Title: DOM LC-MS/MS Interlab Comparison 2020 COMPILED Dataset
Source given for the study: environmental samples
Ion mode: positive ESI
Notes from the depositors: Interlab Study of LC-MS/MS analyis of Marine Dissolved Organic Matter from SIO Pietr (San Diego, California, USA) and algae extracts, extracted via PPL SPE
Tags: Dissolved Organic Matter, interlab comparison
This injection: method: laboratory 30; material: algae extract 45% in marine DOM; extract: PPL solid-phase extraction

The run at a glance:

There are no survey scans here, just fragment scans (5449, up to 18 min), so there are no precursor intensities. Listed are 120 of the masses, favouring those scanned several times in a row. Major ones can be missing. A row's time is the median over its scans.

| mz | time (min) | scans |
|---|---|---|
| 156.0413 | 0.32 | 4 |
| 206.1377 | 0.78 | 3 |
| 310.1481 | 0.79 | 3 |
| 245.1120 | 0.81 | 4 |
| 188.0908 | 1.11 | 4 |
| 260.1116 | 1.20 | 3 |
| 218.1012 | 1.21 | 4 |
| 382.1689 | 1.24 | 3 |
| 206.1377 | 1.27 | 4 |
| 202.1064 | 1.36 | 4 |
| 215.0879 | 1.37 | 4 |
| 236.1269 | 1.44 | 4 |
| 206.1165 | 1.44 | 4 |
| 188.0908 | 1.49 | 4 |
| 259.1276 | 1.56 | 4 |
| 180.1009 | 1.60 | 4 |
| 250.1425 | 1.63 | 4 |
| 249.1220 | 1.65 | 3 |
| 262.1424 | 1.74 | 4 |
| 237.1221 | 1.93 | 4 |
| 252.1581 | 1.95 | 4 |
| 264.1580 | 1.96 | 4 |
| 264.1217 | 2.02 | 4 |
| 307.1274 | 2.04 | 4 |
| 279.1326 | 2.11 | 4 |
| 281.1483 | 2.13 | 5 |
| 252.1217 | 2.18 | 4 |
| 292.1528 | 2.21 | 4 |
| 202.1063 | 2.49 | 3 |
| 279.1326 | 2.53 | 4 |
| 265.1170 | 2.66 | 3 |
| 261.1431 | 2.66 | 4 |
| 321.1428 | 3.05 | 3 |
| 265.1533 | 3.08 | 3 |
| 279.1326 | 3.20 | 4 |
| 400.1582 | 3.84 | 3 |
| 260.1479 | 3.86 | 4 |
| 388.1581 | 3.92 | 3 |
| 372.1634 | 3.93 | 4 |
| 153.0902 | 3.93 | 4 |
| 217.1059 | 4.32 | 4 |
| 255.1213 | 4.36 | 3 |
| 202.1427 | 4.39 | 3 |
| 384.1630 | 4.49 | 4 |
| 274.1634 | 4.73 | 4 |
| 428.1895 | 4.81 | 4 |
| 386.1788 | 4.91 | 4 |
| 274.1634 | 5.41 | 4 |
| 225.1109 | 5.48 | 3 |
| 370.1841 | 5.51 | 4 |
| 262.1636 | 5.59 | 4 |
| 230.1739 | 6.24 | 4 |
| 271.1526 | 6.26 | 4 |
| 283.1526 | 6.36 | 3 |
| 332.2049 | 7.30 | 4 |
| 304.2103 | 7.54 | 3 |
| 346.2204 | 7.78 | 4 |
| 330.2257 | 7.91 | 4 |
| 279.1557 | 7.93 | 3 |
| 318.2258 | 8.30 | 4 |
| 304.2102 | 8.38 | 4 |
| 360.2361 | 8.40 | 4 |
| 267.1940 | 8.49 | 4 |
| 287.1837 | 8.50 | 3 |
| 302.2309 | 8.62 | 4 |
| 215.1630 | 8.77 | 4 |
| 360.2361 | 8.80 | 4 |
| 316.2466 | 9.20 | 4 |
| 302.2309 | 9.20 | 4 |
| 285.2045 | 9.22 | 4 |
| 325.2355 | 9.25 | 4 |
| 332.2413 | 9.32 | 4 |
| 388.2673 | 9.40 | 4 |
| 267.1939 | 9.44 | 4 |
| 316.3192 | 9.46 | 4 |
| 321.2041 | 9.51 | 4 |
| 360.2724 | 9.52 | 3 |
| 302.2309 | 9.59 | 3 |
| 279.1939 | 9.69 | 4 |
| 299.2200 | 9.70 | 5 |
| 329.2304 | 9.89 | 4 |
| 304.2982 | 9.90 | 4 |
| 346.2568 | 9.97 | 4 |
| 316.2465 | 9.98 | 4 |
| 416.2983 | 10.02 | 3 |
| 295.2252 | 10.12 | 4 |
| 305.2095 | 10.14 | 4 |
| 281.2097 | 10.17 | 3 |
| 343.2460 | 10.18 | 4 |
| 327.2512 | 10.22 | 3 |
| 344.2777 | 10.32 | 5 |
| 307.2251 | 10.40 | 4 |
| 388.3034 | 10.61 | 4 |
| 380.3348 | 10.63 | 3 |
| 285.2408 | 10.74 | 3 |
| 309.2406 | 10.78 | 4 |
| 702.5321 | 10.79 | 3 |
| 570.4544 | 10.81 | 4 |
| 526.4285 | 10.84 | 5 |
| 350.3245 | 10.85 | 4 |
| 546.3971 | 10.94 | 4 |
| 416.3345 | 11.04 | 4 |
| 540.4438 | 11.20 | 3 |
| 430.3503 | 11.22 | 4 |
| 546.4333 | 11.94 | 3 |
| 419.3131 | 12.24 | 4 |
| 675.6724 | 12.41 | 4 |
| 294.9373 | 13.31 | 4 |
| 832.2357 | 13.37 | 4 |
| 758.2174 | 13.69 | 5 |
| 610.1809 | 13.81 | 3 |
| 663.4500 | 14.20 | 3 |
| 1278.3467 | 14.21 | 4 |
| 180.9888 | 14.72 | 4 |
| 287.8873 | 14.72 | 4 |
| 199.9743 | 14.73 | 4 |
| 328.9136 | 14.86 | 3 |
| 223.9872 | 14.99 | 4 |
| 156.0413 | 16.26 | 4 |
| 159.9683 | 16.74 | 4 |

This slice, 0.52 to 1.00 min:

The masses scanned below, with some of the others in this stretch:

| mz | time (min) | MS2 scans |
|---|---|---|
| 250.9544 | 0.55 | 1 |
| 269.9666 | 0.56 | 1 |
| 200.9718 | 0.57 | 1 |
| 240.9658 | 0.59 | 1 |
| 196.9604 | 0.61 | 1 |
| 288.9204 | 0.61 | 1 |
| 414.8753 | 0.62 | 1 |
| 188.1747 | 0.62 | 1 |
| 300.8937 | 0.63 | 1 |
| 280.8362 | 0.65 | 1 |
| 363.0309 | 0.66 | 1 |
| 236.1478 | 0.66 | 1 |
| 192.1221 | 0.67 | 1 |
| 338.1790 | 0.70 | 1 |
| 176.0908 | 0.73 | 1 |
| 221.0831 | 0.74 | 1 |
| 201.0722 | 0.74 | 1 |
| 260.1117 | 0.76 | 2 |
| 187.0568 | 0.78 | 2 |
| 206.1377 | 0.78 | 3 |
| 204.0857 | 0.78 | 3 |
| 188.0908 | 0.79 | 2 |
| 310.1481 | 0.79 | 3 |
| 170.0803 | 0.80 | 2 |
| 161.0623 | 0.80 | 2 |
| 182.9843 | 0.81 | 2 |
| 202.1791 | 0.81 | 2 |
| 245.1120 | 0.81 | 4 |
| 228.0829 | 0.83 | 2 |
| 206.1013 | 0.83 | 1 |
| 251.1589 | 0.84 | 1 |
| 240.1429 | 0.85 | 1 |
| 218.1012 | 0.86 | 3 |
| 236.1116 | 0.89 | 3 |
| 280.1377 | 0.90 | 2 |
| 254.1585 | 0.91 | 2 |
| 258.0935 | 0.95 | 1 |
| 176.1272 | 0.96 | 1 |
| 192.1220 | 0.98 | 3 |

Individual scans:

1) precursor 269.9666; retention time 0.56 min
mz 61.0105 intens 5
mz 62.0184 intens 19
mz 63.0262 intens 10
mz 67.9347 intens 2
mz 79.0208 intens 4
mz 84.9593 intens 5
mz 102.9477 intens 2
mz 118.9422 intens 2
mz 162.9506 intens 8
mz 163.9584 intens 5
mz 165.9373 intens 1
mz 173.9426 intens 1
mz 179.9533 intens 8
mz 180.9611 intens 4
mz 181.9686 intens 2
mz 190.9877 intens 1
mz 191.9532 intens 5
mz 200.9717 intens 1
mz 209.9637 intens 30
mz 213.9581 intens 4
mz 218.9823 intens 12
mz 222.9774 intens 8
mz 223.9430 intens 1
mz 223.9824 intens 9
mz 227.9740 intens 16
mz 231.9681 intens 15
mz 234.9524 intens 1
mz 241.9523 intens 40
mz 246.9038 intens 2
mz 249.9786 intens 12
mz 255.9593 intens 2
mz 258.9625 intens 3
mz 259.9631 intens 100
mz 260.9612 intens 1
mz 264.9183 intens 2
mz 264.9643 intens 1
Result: Reads as inorganic or metal-containing ion. Estimated probability 0.80.

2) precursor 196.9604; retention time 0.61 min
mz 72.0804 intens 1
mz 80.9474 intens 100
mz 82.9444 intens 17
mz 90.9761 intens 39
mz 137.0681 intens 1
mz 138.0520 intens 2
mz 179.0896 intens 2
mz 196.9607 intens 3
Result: Reads as inorganic or metal-containing ion. Estimated probability 0.80.

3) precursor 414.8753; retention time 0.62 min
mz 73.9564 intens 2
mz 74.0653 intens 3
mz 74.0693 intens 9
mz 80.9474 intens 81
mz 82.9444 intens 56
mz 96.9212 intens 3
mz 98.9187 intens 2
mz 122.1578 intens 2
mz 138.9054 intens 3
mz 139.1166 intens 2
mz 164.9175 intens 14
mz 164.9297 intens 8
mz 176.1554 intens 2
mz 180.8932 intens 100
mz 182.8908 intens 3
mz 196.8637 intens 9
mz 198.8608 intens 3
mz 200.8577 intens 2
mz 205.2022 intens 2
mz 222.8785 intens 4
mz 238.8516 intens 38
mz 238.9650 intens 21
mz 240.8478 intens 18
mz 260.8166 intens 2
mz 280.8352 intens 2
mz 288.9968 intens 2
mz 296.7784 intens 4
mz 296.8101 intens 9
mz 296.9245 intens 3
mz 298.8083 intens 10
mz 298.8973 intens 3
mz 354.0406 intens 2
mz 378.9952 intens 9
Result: Reads as inorganic or metal-containing ion. Estimated probability 0.80.

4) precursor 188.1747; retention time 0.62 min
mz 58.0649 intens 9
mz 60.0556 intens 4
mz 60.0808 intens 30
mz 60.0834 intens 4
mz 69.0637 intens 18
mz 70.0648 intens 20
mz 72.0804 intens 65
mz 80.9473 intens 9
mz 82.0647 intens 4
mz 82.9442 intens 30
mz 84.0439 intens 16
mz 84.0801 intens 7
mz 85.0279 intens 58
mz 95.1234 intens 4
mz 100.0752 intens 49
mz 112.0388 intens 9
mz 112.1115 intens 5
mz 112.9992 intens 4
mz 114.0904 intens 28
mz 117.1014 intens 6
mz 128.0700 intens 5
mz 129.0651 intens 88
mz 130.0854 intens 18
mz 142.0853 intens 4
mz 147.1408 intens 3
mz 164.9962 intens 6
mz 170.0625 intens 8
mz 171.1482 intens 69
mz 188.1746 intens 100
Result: C9H22N3O+; most likely C9H21N3O as [M+H]+. No structure assigned. Estimated probability 0.99.
Structure candidates for C9H21N3O [M+H]+, most likely first:
- N1-Acetylspermidine, CC(=O)NCCCNCCCCN (0.17)
- N8-Acetylspermidine, CC(=O)NCCCCNCCCN (0.07)
- none of these (0.76)
Peak formulas, by exact mass:
- 58.0649: C3H8N+
- 60.0808: C3H10N+
- 70.0648: C4H8N+
- 72.0804: C4H10N+
- 82.0647: C5H8N+
- 84.0439: C4H6NO+
- 84.0801: C5H10N+
- 100.0752: C5H10NO+
- 112.1115: C7H14N+
- 114.0904: C6H12NO+
- 117.1014: C5H13N2O+
- 171.1482: C9H19N2O+
- 188.1746: C9H22N3O+ (precursor)

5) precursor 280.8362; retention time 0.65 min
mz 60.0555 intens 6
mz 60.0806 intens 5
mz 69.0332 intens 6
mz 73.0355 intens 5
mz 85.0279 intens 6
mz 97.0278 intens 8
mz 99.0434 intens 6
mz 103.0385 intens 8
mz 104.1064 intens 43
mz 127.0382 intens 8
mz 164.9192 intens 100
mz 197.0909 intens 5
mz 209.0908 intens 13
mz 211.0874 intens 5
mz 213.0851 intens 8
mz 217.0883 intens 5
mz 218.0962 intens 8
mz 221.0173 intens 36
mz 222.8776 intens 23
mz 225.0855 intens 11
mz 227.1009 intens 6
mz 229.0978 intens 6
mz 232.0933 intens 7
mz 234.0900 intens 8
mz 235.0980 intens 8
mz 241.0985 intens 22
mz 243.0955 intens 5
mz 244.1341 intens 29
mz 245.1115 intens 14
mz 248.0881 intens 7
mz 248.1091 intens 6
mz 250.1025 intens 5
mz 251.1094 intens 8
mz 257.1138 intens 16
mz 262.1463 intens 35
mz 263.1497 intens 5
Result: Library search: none. Formula: undetermined. By mass alone: 69.0332 C4H5O+.

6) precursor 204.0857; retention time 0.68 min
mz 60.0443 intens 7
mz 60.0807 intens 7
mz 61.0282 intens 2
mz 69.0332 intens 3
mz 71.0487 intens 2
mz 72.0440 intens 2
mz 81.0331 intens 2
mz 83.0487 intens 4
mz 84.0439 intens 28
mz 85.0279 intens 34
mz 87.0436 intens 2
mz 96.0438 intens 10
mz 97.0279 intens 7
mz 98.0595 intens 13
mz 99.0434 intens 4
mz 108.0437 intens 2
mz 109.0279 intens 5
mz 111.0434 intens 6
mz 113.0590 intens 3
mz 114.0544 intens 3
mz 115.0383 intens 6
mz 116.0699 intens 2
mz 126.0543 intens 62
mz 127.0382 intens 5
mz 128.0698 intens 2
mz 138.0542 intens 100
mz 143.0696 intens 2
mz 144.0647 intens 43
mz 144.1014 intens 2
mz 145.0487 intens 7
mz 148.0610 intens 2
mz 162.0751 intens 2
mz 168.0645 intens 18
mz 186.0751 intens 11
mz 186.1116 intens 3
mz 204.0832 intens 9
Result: [M+H-H2O]+ of N-acetylglucosamine (C8H15NO6); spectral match. CC(=O)NC1C(O)OC(CO)C(O)C1O The isomer N-Acetyl-D-Mannosamine (CC(O)=NC(C=O)C(O)C(O)C(O)CO) fits about as well.
Peak formulas, by exact mass:
- 60.0443: C2H6NO+
- 61.0282: C2H5O2+
- 69.0332: C4H5O+
- 72.0440: C3H6NO+
- 81.0331: C5H5O+
- 84.0439: C4H6NO+
- 96.0438: C5H6NO+
- 97.0279: C5H5O2+
- 98.0595: C5H8NO+
- 99.0434: C5H7O2+
- 108.0437: C6H6NO+
- 109.0279: C6H5O2+
- 114.0544: C5H8NO2+
- 126.0543: C6H8NO2+
- 127.0382: C6H7O3+
- 138.0542: C7H8NO2+
- 144.0647: C6H10NO3+
- 162.0751: C6H12NO4+
- 168.0645: C8H10NO3+
- 186.0751: C8H12NO4+
- 204.0832: C8H14NO5+ (precursor)

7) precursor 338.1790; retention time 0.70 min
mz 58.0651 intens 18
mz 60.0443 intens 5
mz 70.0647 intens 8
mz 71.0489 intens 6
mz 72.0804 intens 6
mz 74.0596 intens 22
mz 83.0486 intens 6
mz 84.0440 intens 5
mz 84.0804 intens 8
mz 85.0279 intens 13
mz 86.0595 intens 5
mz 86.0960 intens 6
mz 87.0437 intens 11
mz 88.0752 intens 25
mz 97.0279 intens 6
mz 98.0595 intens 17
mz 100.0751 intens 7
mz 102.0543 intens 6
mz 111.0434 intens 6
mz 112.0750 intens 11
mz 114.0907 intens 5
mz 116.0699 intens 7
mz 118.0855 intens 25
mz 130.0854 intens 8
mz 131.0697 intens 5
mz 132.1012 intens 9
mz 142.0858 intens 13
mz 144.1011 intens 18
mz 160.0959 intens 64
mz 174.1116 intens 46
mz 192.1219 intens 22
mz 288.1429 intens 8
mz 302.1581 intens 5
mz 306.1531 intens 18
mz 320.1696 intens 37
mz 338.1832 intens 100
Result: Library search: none. Formula: undetermined. Mass differences fit H2O to 320.1696, CH4O to 306.1531, C6H10O4 to 192.1219. By mass alone: 174.1116 C8H16NO3+, 160.0959 C7H14NO3+, 144.1011 C7H14NO2+, 142.0858 C7H12NO2+, 132.1012 C6H14NO2+, 131.0697 C6H11O3+, 130.0854 C6H12NO2+, 118.0855 C5H12NO2+, 116.0699 C5H10NO2+, 114.0907 C6H12NO+, 112.0750 C6H10NO+, 111.0434 C6H7O2+, 102.0543 C4H8NO2+, 100.0751 C5H10NO+, 98.0595 C5H8NO+, 97.0279 C5H5O2+, 88.0752 C4H10NO+, 87.0437 C4H7O2+, 86.0960 C5H12N+, 86.0595 C4H8NO+, 85.0279 C4H5O2+, 84.0804 C5H10N+, 84.0440 C4H6NO+, 83.0486 C5H7O+, 74.0596 C3H8NO+, 72.0804 C4H10N+, 71.0489 C4H7O+, 70.0647 C4H8N+, 60.0443 C2H6NO+, 58.0651 C3H8N+.

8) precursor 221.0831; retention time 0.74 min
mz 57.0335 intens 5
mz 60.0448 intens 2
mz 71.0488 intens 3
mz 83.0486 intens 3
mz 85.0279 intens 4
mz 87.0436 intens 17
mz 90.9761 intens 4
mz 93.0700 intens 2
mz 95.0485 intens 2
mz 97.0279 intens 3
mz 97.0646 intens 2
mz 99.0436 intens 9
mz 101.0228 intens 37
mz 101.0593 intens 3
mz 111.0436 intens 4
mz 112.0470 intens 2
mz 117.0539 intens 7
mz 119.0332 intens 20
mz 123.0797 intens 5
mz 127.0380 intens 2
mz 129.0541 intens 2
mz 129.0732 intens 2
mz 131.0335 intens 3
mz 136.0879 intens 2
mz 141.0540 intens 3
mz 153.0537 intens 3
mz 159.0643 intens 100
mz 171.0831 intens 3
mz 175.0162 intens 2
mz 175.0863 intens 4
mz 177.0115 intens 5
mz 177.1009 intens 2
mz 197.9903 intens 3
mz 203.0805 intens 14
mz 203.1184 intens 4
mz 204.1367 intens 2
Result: C9H17O4S+; most likely C9H17O4S as [M]+. No structure assigned. Estimated probability 0.77.
Structure candidates for C9H17O4S [M]+, most likely first:
- COC(=O)CC(=O)OCCC[S+](C)C (in silico) (0.12)
- none of these (0.88)
Peak formulas, by exact mass:
- 57.0335: C3H5O+
- 87.0436: C4H7O2+
- 99.0436: C5H7O2+
- 101.0228: C4H5O3+
- 117.0539: C5H9O3+
- 119.0332: C4H7O4+
- 123.0797: C8H11O+
- 159.0643: C7H11O4+

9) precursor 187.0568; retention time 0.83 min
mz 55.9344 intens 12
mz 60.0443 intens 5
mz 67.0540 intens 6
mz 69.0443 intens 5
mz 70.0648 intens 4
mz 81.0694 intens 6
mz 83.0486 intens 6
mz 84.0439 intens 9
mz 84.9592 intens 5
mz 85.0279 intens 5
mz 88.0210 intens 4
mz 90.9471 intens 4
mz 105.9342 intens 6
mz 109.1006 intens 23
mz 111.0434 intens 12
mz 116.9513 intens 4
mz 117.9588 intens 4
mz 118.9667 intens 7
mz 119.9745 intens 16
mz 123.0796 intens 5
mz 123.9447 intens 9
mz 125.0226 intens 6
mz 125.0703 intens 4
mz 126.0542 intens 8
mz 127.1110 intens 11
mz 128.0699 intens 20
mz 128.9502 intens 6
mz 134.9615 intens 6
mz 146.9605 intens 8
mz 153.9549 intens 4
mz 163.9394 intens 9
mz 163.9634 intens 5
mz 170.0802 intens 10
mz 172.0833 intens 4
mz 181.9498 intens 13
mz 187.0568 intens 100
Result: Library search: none. Formula: undetermined. By mass alone: 84.0439 C4H6NO+, 69.0443 C3H5N2+. Often a marker: 84.0439 (glutamate or glutamine fragment); isomers are possible.

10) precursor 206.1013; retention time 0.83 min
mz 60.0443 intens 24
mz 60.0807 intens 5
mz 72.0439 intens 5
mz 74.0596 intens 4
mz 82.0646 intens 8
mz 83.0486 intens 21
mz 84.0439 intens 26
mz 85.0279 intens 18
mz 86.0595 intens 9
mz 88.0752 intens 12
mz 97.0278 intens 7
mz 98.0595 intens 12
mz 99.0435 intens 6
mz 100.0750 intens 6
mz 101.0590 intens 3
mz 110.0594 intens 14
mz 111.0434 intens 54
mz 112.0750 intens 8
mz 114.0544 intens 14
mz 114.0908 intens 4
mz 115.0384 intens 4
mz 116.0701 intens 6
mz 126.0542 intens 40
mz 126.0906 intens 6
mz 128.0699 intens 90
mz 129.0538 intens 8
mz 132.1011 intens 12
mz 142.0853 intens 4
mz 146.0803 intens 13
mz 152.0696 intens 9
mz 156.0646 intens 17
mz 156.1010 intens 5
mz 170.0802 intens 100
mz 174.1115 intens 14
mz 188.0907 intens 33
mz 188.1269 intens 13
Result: C8H16NO5+; most likely C8H15NO5 as [M+H]+. No structure assigned. Estimated probability 0.95.
Peak formulas, by exact mass:
- 60.0443: C2H6NO+
- 60.0807: C3H10N+
- 72.0439: C3H6NO+
- 74.0596: C3H8NO+
- 82.0646: C5H8N+
- 83.0486: C5H7O+
- 84.0439: C4H6NO+
- 85.0279: C4H5O2+
- 86.0595: C4H8NO+
- 88.0752: C4H10NO+
- 97.0278: C5H5O2+
- 98.0595: C5H8NO+
- 99.0435: C5H7O2+
- 100.0750: C5H10NO+
- 110.0594: C6H8NO+
- 111.0434: C6H7O2+
- 112.0750: C6H10NO+
- 114.0544: C5H8NO2+
- 115.0384: C5H7O3+
- 116.0701: C5H10NO2+
- 126.0542: C6H8NO2+
- 126.0906: C7H12NO+
- 128.0699: C6H10NO2+
- 129.0538: C6H9O3+
- 132.1011: C6H14NO2+
- 142.0853: C7H12NO2+
- 146.0803: C6H12NO3+
- 152.0696: C8H10NO2+
- 156.0646: C7H10NO3+
- 170.0802: C8H12NO3+
- 188.0907: C8H14NO4+

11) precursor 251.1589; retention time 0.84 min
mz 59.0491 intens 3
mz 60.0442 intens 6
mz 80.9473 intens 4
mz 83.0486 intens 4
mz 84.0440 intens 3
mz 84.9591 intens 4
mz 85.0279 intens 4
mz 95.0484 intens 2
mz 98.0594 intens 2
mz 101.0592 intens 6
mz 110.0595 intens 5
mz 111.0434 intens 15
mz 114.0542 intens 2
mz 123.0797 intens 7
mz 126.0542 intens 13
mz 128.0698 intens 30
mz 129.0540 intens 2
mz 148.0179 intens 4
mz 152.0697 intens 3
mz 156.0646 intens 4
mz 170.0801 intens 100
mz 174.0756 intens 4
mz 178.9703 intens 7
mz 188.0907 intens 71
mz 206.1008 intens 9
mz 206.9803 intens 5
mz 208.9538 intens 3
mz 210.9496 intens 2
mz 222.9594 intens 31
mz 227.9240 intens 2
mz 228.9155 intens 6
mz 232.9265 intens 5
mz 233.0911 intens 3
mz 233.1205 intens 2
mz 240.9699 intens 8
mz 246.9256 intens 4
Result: C10H23N2O5+; most likely C10H19NO5 as [M+NH4]+. No structure assigned. Estimated probability 0.91.
Peak formulas, by exact mass:
- 60.0442: C2H6NO+
- 83.0486: C5H7O+
- 85.0279: C4H5O2+
- 101.0592: C5H9O2+
- 110.0595: C6H8NO+
- 111.0434: C6H7O2+
- 123.0797: C8H11O+
- 126.0542: C6H8NO2+
- 128.0698: C6H10NO2+
- 170.0801: C8H12NO3+
- 188.0907: C8H14NO4+
- 206.1008: C8H16NO5+

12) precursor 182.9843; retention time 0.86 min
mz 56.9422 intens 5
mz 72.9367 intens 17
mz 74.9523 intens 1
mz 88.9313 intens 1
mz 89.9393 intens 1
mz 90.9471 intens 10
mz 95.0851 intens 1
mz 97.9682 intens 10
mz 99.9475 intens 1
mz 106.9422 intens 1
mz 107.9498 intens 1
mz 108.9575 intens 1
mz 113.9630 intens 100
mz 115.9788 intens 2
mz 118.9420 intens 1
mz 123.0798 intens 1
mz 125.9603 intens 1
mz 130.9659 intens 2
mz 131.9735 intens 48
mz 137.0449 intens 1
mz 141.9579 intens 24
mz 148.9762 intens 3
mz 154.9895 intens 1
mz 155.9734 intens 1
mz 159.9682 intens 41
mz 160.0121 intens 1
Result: Reads as inorganic or metal-containing ion. Estimated probability 0.80.

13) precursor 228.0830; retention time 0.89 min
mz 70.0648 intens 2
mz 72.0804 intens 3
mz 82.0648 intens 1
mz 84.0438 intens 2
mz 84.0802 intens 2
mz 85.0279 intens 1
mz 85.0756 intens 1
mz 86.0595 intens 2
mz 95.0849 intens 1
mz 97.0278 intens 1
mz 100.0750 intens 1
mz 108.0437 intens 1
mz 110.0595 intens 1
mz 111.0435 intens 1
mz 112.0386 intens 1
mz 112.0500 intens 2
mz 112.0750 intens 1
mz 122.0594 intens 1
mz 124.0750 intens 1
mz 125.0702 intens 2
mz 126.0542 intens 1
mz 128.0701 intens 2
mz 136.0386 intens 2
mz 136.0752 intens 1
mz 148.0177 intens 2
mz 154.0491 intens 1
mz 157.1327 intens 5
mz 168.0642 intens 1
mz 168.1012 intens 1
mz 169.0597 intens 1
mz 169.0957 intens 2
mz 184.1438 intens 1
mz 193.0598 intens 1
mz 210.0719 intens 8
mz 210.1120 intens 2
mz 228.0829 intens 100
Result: Appears at about the same time as scan 10, and together they fit one molecule, C8H15NO5, as [M+H]+ there and [M+Na]+ here. The ion is then C8H15NNaO5+.
Peak formulas, by exact mass:
- 70.0648: C4H8N+
- 72.0804: C4H10N+
- 82.0648: C5H8N+
- 84.0438: C4H6NO+
- 84.0802: C5H10N+
- 85.0279: C4H5O2+
- 86.0595: C4H8NO+
- 95.0849: C7H11+
- 97.0278: C5H5O2+
- 100.0750: C5H10NO+
- 108.0437: C6H6NO+
- 110.0595: C6H8NO+
- 111.0435: C6H7O2+
- 112.0386: C5H6NO2+
- 112.0750: C6H10NO+
- 122.0594: C7H8NO+
- 124.0750: C7H10NO+
- 126.0542: C6H8NO2+
- 128.0701: C6H10NO2+
- 136.0386: C7H6NO2+
- 136.0752: C8H10NO+
- 154.0491: C7H8NO3+
- 168.0642: C8H10NO3+
- 210.0719: C8H13NNaO4+
- 228.0829: C8H15NNaO5+ (precursor)

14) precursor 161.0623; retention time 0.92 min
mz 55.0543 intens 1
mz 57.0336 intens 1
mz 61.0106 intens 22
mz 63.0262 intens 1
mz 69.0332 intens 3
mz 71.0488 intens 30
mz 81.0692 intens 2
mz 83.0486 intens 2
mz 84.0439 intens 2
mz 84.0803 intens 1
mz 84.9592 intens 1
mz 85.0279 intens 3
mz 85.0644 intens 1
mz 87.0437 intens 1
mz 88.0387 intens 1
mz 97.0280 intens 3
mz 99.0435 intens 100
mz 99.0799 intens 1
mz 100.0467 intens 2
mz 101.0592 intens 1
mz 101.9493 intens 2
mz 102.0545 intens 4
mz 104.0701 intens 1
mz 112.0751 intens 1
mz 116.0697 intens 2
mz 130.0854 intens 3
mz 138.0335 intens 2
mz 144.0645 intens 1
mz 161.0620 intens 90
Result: Ion formula probably C7H13O2S+. Estimated probability 0.84.
Structure candidates for C7H13O2S [M]+, most likely first:
- [(E)-4-methoxy-4-oxobut-2-enyl]-dimethylsulfanium, COC(=O)C=CC[S+](C)C (0.10)
- C=C(C[S+](C)C)C(=O)OC (in silico) (0.05)
- CC(=O)C(=O)CC[S+](C)C (in silico) (0.04)
- none of these (0.81)
Peak formulas, by exact mass:
- 61.0106: C2H5S+
- 71.0488: C4H7O+
- 99.0435: C5H7O2+
- 161.0620: C7H13O2S+ (precursor)

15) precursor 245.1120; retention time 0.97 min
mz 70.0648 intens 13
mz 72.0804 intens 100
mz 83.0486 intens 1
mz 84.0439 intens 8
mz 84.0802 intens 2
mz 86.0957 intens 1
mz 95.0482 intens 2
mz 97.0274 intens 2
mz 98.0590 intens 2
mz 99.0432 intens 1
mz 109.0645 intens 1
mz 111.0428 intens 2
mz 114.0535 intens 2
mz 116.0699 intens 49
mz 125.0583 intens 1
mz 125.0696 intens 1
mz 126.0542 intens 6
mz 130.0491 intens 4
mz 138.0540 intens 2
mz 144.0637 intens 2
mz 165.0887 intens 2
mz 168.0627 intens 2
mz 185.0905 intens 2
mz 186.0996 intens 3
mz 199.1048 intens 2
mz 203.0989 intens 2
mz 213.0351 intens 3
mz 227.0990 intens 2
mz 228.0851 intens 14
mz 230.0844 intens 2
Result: Tentatively gamma-Glutamylproline, NC(CCC(=O)N1CCCC1C(=O)O)C(=O)O or a related isomer (C10H16N2O5, [M+H]+). Estimated probability 0.51. Likely class: Carboxylic acids and derivatives.
Structure candidates for C10H16N2O5 [M+H]+, most likely first:
- gamma-Glutamylproline, NC(CCC(=O)N1CCCC1C(=O)O)C(=O)O (0.40)
- Glu-Pro, NC(CCC(=O)O)C(=O)N1CCCC1C(=O)O (0.07)
- none of these (0.53)
Peak formulas, by exact mass:
- 70.0648: C4H8N+
- 72.0804: C4H10N+
- 84.0439: C4H6NO+
- 116.0699: C5H10NO2+
- 126.0542: C6H8NO2+
- 228.0851: C10H14NO5+

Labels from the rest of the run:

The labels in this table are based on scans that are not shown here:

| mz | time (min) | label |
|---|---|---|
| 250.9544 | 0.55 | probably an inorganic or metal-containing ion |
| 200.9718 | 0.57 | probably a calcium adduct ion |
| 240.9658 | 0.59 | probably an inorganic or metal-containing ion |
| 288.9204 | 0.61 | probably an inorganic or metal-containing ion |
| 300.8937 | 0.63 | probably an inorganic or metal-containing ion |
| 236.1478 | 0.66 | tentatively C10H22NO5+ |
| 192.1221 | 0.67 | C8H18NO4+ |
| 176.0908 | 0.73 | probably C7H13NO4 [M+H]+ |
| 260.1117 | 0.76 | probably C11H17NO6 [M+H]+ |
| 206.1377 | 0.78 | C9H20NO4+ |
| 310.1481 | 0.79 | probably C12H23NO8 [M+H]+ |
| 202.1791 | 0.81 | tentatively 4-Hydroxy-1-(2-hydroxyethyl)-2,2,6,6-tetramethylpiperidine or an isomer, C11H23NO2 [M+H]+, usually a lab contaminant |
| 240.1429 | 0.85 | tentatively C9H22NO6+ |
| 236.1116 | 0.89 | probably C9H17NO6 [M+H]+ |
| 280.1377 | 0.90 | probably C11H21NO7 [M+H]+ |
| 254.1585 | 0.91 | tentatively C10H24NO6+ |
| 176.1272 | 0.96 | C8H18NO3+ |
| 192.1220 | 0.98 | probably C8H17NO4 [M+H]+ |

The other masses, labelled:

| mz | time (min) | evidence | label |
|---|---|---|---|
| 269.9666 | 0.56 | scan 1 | probably an inorganic or metal-containing ion |
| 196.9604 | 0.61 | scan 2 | probably an inorganic or metal-containing ion |
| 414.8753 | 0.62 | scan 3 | probably an inorganic or metal-containing ion |
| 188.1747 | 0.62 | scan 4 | probably C9H21N3O [M+H]+ |
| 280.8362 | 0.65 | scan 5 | no label |
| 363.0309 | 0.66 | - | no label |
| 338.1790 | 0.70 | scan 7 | no label |
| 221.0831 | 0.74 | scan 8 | probably C9H17O4S [M]+ |
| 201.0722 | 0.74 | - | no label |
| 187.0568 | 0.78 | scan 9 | no label |
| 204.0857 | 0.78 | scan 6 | putatively N-acetylglucosamine or an isomer, C8H15NO6 [M+H-H2O]+ |
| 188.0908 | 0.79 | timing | probably [M+H-H2O]+ of the molecule that gives 206.1013 (C8H15NO5) |
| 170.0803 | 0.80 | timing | probably [M+H-2H2O]+ of the molecule that gives 206.1013 (C8H15NO5) |
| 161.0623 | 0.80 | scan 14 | tentatively C7H13O2S+ |
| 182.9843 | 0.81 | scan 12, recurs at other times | probably an inorganic or metal-containing ion (perhaps background, or a peak's tail) |
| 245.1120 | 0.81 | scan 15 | tentatively gamma-Glutamylproline or an isomer, C10H16N2O5 [M+H]+ |
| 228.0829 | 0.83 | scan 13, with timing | probably [M+Na]+ of the molecule that gives 206.1013 (C8H15NO5) |
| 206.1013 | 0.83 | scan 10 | probably C8H15NO5 [M+H]+ |
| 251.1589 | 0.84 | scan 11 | probably C10H19NO5 [M+NH4]+ |
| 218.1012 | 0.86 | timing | probably [M+H-H2O]+ of the molecule that gives 236.1116 (C9H17NO6) |
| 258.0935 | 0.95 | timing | probably [M+Na]+ of the molecule that gives 236.1116 (C9H17NO6) |

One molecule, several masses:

- At 0.83 min, 4 masses probably come from one molecule, C8H15NO5: 206.1013 [M+H]+, 228.0829 [M+Na]+, 188.0908 [M+H-H2O]+ and 170.0803 [M+H-2H2O]+.
- At 0.89 min, 3 masses probably come from one molecule, C9H17NO6: 236.1116 [M+H]+, 258.0935 [M+Na]+ and 218.1012 [M+H-H2O]+.